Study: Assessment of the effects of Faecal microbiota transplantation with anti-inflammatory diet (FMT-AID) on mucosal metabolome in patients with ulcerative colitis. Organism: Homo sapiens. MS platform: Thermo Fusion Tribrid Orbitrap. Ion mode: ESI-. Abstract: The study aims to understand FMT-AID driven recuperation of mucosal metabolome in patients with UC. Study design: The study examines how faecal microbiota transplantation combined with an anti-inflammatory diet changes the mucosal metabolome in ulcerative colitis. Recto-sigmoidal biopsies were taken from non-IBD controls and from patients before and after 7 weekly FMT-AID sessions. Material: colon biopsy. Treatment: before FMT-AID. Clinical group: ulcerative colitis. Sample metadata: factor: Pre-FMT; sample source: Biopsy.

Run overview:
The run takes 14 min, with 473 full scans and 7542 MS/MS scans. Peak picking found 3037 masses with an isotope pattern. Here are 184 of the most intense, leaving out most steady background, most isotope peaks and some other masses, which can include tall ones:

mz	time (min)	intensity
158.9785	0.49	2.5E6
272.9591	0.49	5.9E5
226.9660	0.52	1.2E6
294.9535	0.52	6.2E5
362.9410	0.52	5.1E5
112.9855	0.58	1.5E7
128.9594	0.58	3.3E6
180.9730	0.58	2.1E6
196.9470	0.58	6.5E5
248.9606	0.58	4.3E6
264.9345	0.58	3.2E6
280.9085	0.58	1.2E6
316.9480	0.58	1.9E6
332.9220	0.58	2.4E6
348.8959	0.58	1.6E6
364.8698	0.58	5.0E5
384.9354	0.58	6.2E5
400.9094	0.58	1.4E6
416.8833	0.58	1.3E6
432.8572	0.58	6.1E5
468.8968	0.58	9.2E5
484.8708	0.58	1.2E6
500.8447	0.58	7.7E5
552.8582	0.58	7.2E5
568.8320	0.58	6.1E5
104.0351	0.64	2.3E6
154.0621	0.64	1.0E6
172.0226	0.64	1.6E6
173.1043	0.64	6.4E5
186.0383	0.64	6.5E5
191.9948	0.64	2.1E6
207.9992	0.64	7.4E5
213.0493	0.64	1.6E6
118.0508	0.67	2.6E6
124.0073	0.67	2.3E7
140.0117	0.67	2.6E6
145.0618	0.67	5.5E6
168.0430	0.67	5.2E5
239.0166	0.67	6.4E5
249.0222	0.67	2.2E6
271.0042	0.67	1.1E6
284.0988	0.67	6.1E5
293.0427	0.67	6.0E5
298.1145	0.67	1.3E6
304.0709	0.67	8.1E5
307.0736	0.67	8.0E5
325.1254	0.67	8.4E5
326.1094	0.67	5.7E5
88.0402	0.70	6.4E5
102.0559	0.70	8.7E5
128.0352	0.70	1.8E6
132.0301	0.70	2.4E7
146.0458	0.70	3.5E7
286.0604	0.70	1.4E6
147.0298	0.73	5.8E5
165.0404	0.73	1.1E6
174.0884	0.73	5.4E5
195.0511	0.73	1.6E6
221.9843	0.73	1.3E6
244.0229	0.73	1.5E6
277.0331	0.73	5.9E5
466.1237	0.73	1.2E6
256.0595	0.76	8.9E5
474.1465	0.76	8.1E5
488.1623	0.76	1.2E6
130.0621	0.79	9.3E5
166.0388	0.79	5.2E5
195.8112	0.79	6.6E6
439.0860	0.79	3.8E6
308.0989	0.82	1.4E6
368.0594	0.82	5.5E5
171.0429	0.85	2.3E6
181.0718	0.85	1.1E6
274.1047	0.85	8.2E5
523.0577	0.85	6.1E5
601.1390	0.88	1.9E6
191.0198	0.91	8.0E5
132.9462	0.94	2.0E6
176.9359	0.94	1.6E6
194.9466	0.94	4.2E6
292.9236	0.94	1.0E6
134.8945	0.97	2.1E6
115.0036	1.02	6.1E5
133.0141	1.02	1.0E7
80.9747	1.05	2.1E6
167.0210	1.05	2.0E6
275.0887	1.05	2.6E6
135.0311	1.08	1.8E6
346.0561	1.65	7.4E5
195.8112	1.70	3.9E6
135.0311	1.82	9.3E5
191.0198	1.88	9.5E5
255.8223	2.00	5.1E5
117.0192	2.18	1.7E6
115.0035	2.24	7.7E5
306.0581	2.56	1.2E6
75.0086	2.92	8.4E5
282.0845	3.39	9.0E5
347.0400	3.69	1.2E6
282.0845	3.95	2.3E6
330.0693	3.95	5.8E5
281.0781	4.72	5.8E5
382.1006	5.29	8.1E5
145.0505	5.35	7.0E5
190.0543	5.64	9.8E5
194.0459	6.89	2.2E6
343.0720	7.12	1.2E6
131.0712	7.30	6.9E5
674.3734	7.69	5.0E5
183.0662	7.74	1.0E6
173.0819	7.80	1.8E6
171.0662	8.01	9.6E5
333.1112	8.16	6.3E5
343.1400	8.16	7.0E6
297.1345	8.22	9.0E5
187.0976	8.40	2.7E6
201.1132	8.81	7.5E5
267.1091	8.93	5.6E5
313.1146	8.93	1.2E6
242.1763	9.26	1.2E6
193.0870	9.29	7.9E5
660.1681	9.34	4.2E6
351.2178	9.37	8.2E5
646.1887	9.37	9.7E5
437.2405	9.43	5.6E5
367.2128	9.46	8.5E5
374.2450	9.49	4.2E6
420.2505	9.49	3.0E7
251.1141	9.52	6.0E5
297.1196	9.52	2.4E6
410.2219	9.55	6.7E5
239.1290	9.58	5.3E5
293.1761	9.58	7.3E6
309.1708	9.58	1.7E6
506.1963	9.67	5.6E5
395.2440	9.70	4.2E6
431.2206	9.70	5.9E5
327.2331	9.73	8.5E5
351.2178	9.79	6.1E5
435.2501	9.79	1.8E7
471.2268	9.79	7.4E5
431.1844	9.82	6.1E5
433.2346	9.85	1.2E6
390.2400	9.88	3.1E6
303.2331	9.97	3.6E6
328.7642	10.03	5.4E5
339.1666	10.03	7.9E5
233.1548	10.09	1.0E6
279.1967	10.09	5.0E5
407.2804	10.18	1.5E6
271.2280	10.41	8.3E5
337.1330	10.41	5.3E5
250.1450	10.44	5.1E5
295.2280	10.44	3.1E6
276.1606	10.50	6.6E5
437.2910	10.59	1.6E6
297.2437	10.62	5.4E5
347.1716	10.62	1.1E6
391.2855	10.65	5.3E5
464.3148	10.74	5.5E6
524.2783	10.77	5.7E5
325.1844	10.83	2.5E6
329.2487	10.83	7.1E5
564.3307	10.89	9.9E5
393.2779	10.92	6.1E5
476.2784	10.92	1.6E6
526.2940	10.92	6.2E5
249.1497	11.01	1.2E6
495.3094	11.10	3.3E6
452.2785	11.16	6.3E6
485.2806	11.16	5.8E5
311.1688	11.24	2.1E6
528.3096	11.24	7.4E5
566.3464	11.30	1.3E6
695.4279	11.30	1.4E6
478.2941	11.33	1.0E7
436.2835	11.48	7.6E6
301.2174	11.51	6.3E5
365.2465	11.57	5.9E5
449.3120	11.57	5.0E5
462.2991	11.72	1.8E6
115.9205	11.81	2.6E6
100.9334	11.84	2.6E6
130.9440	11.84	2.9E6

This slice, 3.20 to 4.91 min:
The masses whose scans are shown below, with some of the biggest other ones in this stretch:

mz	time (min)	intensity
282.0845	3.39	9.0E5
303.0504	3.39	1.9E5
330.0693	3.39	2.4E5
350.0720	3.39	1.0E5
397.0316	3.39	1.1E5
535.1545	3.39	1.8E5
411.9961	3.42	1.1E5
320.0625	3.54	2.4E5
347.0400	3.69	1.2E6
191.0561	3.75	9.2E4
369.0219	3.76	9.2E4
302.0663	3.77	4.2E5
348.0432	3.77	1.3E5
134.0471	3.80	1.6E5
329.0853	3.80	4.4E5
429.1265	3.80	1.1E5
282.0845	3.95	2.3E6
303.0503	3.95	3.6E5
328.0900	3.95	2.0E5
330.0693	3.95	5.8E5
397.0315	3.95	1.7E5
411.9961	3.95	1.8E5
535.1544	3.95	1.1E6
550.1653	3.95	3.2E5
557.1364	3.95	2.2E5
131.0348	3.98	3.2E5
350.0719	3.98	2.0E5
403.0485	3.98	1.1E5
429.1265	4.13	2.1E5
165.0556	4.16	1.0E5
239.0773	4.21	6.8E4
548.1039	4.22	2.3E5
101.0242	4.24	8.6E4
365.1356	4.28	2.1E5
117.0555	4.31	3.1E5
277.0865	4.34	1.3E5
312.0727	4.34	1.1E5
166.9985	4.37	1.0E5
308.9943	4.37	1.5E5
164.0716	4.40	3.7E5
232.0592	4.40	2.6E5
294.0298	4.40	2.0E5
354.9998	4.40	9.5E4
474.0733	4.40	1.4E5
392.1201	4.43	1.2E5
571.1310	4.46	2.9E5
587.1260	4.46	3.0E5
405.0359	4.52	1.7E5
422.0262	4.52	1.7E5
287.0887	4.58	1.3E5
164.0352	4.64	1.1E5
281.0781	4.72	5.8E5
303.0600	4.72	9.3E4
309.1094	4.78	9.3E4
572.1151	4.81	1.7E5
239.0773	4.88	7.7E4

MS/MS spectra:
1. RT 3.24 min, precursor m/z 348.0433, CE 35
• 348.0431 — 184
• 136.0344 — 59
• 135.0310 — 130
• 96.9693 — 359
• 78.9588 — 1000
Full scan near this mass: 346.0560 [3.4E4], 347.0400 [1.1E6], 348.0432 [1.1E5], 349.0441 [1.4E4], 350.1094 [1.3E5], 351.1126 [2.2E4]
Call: Likely Inosine-5'-monophosphate, O=c1nc[nH]c2c1ncn2C1OC(COP(=O)(O)O)C(O)C1O (C10H13N4O8P, [M-H]-). Class: Purine nucleotides. What was isolated is the M+1 isotope of that ion.

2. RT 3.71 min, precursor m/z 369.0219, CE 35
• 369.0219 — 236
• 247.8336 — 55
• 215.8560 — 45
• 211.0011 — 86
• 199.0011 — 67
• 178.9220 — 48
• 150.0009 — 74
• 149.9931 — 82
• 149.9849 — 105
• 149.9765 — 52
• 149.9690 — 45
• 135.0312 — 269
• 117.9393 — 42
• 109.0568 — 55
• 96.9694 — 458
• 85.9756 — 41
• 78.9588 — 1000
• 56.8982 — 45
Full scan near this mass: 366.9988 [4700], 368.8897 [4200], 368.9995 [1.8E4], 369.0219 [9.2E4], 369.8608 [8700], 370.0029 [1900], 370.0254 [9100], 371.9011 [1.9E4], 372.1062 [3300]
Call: Likely Inosine-5'-monophosphate, O=c1nc[nH]c2c1ncn2C1OC(COP(=O)(O)O)C(O)C1O (C10H13N4O8P, [M+Na-2H]-). Class: Purine nucleotides. Another ion of the same compound would help confirm this.

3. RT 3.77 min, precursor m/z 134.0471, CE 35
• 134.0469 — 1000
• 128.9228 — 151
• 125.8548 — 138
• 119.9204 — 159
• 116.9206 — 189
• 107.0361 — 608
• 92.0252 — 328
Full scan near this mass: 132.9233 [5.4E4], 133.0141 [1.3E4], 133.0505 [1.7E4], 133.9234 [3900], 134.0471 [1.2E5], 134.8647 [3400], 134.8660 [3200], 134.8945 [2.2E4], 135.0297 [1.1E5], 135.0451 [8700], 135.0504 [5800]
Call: Tentatively Adenine, Nc1nc[nH]c2ncnc1-2 (C5H5N5, [M-H]-). This scan alone may not settle the call.
Possible structures for C5H5N5 [M-H]- (probability):
- Adenine, Nc1nc[nH]c2ncnc1-2, p=0.67
- 1H-Pyrazolo[3,4-d]pyrimidin-4-amine, Nc1ncnc2[nH]ncc12, p=0.03
- something else, p=0.30

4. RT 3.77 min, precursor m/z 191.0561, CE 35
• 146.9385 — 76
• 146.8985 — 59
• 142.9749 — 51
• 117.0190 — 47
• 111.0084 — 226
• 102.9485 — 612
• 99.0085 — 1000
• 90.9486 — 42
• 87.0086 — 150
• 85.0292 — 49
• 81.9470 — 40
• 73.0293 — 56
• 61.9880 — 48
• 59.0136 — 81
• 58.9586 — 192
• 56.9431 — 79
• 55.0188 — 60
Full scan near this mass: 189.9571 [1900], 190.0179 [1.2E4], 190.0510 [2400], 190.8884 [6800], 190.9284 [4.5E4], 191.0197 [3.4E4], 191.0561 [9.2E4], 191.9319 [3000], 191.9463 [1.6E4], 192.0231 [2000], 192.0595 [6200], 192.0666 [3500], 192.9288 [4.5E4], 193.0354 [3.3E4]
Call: Fragment formulas: 111.0084 C5H3O3-, 99.0085 C4H3O3-, 87.0086 C3H3O3-, 59.0136 C2H3O2-. Composition C7H11O6-; not identified further.

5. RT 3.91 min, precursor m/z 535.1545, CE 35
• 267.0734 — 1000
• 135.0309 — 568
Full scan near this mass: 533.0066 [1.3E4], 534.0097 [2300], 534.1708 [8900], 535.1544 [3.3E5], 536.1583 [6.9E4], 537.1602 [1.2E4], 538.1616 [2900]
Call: Composition C20H23N8O10-; not identified further. Class: Purine nucleosides.

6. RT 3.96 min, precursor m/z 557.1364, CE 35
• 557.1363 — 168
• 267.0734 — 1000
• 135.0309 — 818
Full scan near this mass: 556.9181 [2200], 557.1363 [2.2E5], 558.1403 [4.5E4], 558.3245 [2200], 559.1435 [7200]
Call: Composition C20H22N8NaO10-; not identified further. Another ion of the same compound would help confirm this.

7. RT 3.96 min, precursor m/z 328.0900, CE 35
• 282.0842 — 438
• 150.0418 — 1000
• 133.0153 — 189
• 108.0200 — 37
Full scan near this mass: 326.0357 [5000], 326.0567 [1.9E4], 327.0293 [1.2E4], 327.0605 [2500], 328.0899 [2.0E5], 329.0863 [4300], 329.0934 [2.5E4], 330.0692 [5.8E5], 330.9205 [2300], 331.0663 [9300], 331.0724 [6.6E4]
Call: Fragment formulas: 282.0842 C10H12N5O5-, 150.0418 C5H4N5O-. Composition C11H14N5O7-; not identified further.

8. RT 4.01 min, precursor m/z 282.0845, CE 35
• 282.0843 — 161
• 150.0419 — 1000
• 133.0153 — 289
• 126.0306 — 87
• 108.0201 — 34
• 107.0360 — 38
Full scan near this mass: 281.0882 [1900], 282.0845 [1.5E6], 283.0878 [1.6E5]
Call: Elutes with scan 7, and the two masses fit one molecule, C10H13N5O5, as [M+HCOO]- there and [M-H]- here. Fragment formulas: 150.0419 C5H4N5O-, 126.0306 C4H4N3O2-. C10H13N5O5, seen as [M-H]-. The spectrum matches Guanosine, N=c1nc(O)c2ncn(C3OC(CO)C(O)C3O)c2[nH]1 (MSI level 2).

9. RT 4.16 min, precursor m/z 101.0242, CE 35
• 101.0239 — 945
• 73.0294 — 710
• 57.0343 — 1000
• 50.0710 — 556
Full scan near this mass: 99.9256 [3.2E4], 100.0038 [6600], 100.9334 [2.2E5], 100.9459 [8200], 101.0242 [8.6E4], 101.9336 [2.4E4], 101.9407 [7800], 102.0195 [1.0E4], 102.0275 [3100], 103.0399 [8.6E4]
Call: Fragments: 73.0294 C3H5O2-, 57.0343 C3H5O-. Composition C4H5O3-; not identified further. May be an in-source fragment.

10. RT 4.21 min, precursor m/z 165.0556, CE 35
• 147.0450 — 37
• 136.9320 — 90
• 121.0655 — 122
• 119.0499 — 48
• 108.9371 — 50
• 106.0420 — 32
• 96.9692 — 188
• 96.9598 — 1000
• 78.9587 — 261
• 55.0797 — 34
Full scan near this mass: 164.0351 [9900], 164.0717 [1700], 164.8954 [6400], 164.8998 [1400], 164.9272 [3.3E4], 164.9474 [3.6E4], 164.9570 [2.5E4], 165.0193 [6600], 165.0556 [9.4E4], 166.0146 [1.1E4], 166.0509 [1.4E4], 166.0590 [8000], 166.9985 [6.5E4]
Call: Assigned ions: 121.0655 C8H9O-, 119.0499 C8H7O-. Composition C9H9O3-; not identified further. Much of the strong signal is not assigned to this ion. The spectrum may be mixed.

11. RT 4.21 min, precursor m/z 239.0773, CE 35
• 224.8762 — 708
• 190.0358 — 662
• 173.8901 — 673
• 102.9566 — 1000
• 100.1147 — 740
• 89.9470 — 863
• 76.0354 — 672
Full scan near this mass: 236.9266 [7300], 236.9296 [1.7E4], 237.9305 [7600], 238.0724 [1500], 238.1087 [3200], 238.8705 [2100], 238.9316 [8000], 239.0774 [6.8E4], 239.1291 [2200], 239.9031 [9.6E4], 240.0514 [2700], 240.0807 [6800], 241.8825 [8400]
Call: Ion formula probably C8H15O8-. This scan alone may not settle the call. Much of the strong signal is not assigned to this ion.

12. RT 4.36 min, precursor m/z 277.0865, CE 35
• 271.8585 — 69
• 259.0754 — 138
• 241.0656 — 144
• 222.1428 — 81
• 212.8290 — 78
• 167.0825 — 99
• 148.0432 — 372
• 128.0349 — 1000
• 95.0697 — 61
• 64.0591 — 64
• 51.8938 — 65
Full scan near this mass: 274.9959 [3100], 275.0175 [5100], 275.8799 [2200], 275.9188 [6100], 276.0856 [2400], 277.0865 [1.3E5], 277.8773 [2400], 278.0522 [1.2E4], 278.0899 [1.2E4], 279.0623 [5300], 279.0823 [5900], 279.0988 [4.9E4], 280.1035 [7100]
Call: Fragments: 259.0754 C10H15N2O4S-, 241.0656 C10H13N2O3S-, 167.0825 C8H11N2O2-, 148.0432 C5H10NO2S-, 128.0349 C5H6NO3-. [M-H]-, C10H18N2O5S, CSCCC(N=C(O)CCC(N)C(=O)O)C(=O)O, gamma-Glutamylmethionine [level 2] A positional isomer or stereoisomer could give the same spectrum.

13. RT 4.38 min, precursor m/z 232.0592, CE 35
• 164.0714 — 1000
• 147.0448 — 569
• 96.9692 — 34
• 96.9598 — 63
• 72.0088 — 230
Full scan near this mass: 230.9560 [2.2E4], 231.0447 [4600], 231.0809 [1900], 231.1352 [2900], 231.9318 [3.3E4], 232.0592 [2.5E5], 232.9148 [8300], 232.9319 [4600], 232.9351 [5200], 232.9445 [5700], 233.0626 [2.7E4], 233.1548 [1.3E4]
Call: Best structure, with high confidence: Phenylalanine, NC(Cc1ccccc1)C(=O)O (C9H11NO2, [M-H+HCOONa]-). Class: Carboxylic acids and derivatives. Another ion of the same compound would help confirm this.

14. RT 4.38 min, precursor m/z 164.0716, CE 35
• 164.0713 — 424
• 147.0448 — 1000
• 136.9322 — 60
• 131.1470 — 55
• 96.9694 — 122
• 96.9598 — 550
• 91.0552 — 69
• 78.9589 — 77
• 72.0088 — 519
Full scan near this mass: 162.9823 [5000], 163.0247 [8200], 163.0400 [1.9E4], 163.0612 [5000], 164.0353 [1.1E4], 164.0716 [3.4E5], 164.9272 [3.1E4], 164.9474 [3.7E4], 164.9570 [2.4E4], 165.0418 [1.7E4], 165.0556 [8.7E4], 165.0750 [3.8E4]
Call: Appears at about the same time as scan 13, and together they fit one molecule, C9H11NO2, as [M-H+HCOONa]- there and [M-H]- here. Neutral losses: H3N (ammonia) to 147.0448, C7H8 (toluene) to 72.0088. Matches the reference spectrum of Phenylalanine. Formula C9H11NO2, ion [M-H]-, structure NC(Cc1ccccc1)C(=O)O.

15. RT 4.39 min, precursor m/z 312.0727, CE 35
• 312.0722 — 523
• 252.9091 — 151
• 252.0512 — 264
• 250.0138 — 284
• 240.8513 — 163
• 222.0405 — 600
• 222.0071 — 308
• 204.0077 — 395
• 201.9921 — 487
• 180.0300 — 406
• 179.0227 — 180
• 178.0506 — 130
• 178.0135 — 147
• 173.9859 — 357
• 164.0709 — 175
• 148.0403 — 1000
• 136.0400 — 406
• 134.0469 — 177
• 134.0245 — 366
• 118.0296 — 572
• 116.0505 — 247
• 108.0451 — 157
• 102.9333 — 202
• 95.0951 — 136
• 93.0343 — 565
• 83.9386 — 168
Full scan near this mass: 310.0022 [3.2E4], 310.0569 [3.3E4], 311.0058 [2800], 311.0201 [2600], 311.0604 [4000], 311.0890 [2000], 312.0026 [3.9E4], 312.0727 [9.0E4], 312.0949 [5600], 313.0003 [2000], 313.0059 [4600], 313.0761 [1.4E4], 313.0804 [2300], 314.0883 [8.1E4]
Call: Assigned product ions: 222.0405 C10H8NO5-, 180.0300 C8H6NO4-, 148.0403 C8H6NO2-, 136.0400 C7H6NO2-, 118.0296 C7H4NO-, 93.0343 C6H5O-. Ion formula probably C13H14NO8-.

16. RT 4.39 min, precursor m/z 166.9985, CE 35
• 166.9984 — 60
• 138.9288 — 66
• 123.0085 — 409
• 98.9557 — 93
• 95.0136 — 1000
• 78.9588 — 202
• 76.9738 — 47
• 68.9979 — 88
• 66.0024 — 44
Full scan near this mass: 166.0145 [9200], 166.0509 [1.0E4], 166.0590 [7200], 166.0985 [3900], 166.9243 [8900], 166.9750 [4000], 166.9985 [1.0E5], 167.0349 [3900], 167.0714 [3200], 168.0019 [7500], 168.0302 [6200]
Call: Likely formula C7H4O5 ([M-H]-, ion C7H3O5-).
Possible structures for C7H4O5 [M-H]- (probability):
- 6-hydroxy-3,4-dioxocyclohexa-1,5-diene-1-carboxylic acid, O=C(O)C1=CC(=O)C(=O)C=C1O, p=0.37
- 6-formyl-4-oxopyran-2-carboxylic acid, O=Cc1cc(=O)cc(C(=O)O)o1, p=0.10
- 2-oxo-3-(5-oxofuran-2-ylidene)propanoic acid, O=C1C=CC(=CC(=O)C(=O)O)O1, p=0.07
- 3-(2,5-dioxofuran-3-yl)prop-2-enoic acid, O=C(O)C=CC1=CC(=O)OC1=O, p=0.04
- something else, p=0.42

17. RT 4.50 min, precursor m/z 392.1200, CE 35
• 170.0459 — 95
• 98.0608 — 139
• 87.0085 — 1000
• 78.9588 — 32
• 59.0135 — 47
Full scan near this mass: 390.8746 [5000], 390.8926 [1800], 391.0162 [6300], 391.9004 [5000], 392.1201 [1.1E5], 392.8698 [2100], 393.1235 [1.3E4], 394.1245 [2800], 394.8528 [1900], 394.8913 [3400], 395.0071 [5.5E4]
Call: Assigned ions: 170.0459 C7H8NO4-, 98.0608 C5H8NO-, 87.0085 C3H3O3-, 59.0135 C2H3O2-. Likely formula C15H23NO11 ([M-H]-, ion C15H22NO11-). Class: Organooxygen compounds.
Possible structures for C15H23NO11 [M-H]- (probability):
- CC(=O)NC1C(O)CC(O)(C(=O)O)OC1C(O)C(COC(C)=O)OC(C)=O, p=0.18
- CC(=O)NC1C(O)CC(O)(C(=O)O)OC1C(OC(C)=O)C(O)COC(C)=O, p=0.12
- CC(=O)NC(C(O)CC(=O)C(=O)O)C(O)C(OC(C)=O)C(O)COC(C)=O, p=0.03
- something else, p=0.67

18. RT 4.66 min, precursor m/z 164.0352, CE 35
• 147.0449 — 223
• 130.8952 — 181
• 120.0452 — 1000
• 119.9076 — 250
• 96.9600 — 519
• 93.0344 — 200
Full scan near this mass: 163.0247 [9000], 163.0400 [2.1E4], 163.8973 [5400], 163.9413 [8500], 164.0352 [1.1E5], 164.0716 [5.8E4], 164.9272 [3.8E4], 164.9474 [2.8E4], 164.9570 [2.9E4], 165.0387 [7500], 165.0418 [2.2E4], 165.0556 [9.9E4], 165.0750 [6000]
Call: Peaks explained: 120.0452 C7H6NO-, 93.0344 C6H5O-. Ion formula probably C8H6NO3-.
Possible structures for C8H7NO3 [M-H]- (probability):
- 4-carbamoylbenzoic acid, NC(=O)c1ccc(C(=O)O)cc1, p=0.11
- Phthalamic acid, NC(=O)c1ccccc1C(=O)O, p=0.04
- something else, p=0.85

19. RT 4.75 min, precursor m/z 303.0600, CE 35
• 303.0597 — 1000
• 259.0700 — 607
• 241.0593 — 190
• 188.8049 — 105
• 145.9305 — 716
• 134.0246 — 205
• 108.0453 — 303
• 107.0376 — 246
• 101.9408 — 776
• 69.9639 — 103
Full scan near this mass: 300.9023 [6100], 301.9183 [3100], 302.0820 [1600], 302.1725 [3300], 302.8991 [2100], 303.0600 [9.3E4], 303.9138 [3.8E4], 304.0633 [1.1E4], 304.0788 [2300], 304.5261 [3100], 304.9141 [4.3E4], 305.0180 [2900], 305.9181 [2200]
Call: Composition C12H12N2NaO6-; not identified further. Another ion of the same compound would help confirm this.

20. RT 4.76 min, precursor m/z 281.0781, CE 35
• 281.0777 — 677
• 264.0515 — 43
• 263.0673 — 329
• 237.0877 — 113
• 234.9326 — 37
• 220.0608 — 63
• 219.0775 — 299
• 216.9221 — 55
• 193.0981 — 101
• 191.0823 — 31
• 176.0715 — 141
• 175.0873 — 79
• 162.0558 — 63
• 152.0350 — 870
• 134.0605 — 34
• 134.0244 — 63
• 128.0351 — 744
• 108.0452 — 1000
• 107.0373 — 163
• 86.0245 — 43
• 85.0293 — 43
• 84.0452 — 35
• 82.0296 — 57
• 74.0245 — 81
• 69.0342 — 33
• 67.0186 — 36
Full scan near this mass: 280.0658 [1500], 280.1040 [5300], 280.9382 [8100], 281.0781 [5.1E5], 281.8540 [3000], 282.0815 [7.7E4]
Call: Fragment formulas: 152.0350 C7H6NO3-, 108.0452 C6H6NO-. Composition C12H13N2O6-; not identified further. Class: Carboxylic acids and derivatives.

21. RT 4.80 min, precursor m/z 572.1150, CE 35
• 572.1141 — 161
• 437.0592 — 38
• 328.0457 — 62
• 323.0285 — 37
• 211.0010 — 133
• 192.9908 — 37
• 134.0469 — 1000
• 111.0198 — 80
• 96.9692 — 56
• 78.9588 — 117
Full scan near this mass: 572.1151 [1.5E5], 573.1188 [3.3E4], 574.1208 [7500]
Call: Peaks explained: 211.0010 C5H8O7P-, 134.0469 C5H4N5-, 111.0198 C4H3N2O2-, 78.9588 O3P-. Likely formula C19H24N7O12P ([M-H]-, ion C19H23N7O12P-).
Possible structures for C19H24N7O12P [M-H]- (probability):
- Nc1ncnc2c1ncn2C1OC(CO)C(OP(=O)(O)OCC2OC(n3ccc(=O)[nH]c3=O)C(O)C2O)C1O, p=0.48
- Uridylyladenosine, Nc1ncnc2c1ncn2C1OC(COP(=O)(O)OC2C(CO)OC(n3ccc(=O)[nH]c3=O)C2O)C(O)C1O, p=0.15
- Nc1ncnc2c1ncn2C1OC(CO)C(O)C1OP(=O)(O)OCC1OC(n2ccc(=O)[nH]c2=O)C(O)C1O, p=0.07
- Nc1ncnc2c1ncn2C1OC(COP(=O)(O)OC2C(O)C(CO)OC2n2ccc(O)nc2=O)C(O)C1O, p=0.05
- something else, p=0.25

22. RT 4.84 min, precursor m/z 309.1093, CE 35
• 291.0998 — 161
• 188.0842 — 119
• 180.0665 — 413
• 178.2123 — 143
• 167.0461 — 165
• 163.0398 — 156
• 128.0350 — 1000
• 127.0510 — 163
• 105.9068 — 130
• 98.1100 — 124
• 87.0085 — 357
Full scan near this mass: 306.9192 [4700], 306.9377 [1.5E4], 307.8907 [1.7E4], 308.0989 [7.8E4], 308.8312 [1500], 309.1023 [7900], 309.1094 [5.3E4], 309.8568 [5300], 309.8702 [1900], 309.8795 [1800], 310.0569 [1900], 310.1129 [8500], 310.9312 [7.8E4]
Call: Assigned ions: 180.0665 C9H10NO3-, 167.0461 C7H7N2O3-, 128.0350 C5H6NO3-. C14H18N2O6, [M-H]-: Glutamyltyrosine or an isomer (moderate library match). OC(=O)C(N)CCC(=O)NC(Cc1ccc(O)cc1)C(=O)O

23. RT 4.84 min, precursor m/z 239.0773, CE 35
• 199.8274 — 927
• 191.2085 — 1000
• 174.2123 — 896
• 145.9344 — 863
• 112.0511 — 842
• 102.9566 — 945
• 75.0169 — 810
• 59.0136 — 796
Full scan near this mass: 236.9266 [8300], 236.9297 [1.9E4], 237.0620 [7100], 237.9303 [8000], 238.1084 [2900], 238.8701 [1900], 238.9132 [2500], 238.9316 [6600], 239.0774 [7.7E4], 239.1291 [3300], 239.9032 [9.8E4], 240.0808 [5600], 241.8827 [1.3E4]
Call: Ion formula probably C8H15O8-. Much of the strong signal is not assigned to this ion.

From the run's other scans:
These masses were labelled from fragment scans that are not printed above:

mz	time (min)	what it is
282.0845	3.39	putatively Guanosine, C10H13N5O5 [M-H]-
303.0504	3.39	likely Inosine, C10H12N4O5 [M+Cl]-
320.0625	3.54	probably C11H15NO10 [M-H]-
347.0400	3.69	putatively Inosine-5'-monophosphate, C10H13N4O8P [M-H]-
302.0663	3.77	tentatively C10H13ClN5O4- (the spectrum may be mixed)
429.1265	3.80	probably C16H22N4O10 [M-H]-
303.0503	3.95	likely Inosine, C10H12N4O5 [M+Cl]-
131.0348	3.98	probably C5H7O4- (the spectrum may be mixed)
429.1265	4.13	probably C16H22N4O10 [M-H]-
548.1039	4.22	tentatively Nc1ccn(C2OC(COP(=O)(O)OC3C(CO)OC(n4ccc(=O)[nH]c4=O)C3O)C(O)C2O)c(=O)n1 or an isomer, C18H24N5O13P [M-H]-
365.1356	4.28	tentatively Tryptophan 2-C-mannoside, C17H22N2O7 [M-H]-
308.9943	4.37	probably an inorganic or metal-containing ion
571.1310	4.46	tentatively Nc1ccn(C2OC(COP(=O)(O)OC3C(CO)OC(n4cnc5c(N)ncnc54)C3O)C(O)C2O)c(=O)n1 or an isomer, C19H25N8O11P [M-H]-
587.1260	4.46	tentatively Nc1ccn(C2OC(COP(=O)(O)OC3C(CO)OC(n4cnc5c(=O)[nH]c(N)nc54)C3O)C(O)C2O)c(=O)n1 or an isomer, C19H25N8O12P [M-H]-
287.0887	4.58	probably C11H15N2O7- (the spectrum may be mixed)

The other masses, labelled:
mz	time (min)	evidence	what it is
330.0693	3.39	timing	probably [M+NO3]- of the molecule that gives 303.0504 (likely Inosine)
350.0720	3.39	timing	probably [M-H+HCOONa]- of the molecule that gives 282.0845 (putatively Guanosine)
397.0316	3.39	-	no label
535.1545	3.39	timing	probably [2M-H]- of the molecule that gives 303.0504 (likely Inosine)
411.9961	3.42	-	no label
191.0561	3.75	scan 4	C7H11O6-
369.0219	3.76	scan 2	likely Inosine-5'-monophosphate, C10H13N4O8P [M+Na-2H]-
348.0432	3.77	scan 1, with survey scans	probably an isotope peak of 347.0400
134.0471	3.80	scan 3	tentatively Adenine, C5H5N5 [M-H]-
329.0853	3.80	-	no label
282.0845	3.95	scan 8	putatively Guanosine, C10H13N5O5 [M-H]-
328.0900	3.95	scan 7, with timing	probably [M+HCOO]- of the molecule that gives 282.0845 (putatively Guanosine)
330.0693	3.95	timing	probably [M+NO3]- of the molecule that gives 303.0503 (likely Inosine)
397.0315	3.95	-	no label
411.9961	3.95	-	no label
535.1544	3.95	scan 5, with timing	probably [2M-H]- of the molecule that gives 303.0503 (likely Inosine)
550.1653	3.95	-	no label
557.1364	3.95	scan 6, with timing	probably [2M+Na-2H]- of the molecule that gives 303.0503 (likely Inosine)
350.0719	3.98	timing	probably [M-H+HCOONa]- of the molecule that gives 282.0845 (putatively Guanosine)
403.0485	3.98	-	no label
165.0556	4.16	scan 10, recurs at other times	probably C9H9O3- (the spectrum may be mixed) (perhaps background, or a peak's tail)
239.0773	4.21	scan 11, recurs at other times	tentatively C8H15O8- (the spectrum may be mixed) (perhaps background, or a peak's tail)
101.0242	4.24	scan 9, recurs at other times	C4H5O3- (perhaps background, or a peak's tail)
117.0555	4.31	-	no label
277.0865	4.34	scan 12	putatively gamma-Glutamylmethionine, C10H18N2O5S [M-H]-
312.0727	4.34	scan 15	tentatively C13H14NO8-
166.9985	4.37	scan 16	probably C7H4O5 [M-H]-
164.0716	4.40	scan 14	putatively Phenylalanine, C9H11NO2 [M-H]-
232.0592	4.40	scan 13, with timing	probably [M-H+HCOONa]- of the molecule that gives 164.0716 (putatively Phenylalanine)
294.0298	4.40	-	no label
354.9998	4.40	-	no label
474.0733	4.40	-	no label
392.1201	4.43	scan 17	probably C15H23NO11 [M-H]-
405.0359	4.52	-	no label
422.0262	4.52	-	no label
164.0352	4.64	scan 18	tentatively C8H6NO3-
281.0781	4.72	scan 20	C12H13N2O6-
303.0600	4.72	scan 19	probably C12H12N2NaO6-
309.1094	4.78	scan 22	tentatively Glutamyltyrosine or an isomer, C14H18N2O6 [M-H]-
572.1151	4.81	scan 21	probably C19H24N7O12P [M-H]-
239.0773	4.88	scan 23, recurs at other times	tentatively C8H15O8- (the spectrum may be mixed) (perhaps background, or a peak's tail)

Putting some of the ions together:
- At 3.39 min, 2 masses probably come from one molecule, putatively Guanosine (C10H13N5O5): 282.0845 [M-H]- and 350.0720 [M-H+HCOONa]-.
- At 3.39 min, 3 masses probably come from one molecule, likely Inosine (C10H12N4O5): 303.0504 [M+Cl]-, 330.0693 [M+NO3]- and 535.1545 [2M-H]-.
- At 3.95 min, 3 masses probably come from one molecule, putatively Guanosine (C10H13N5O5): 282.0845 [M-H]-, 328.0900 [M+HCOO]- and 350.0719 [M-H+HCOONa]-.
- At 3.95 min, 4 masses probably come from one molecule, likely Inosine (C10H12N4O5): 303.0503 [M+Cl]-, 330.0693 [M+NO3]-, 535.1544 [2M-H]- and 557.1364 [2M+Na-2H]-.
- At 4.40 min, 2 masses probably come from one molecule, putatively Phenylalanine (C9H11NO2): 164.0716 [M-H]- and 232.0592 [M-H+HCOONa]-.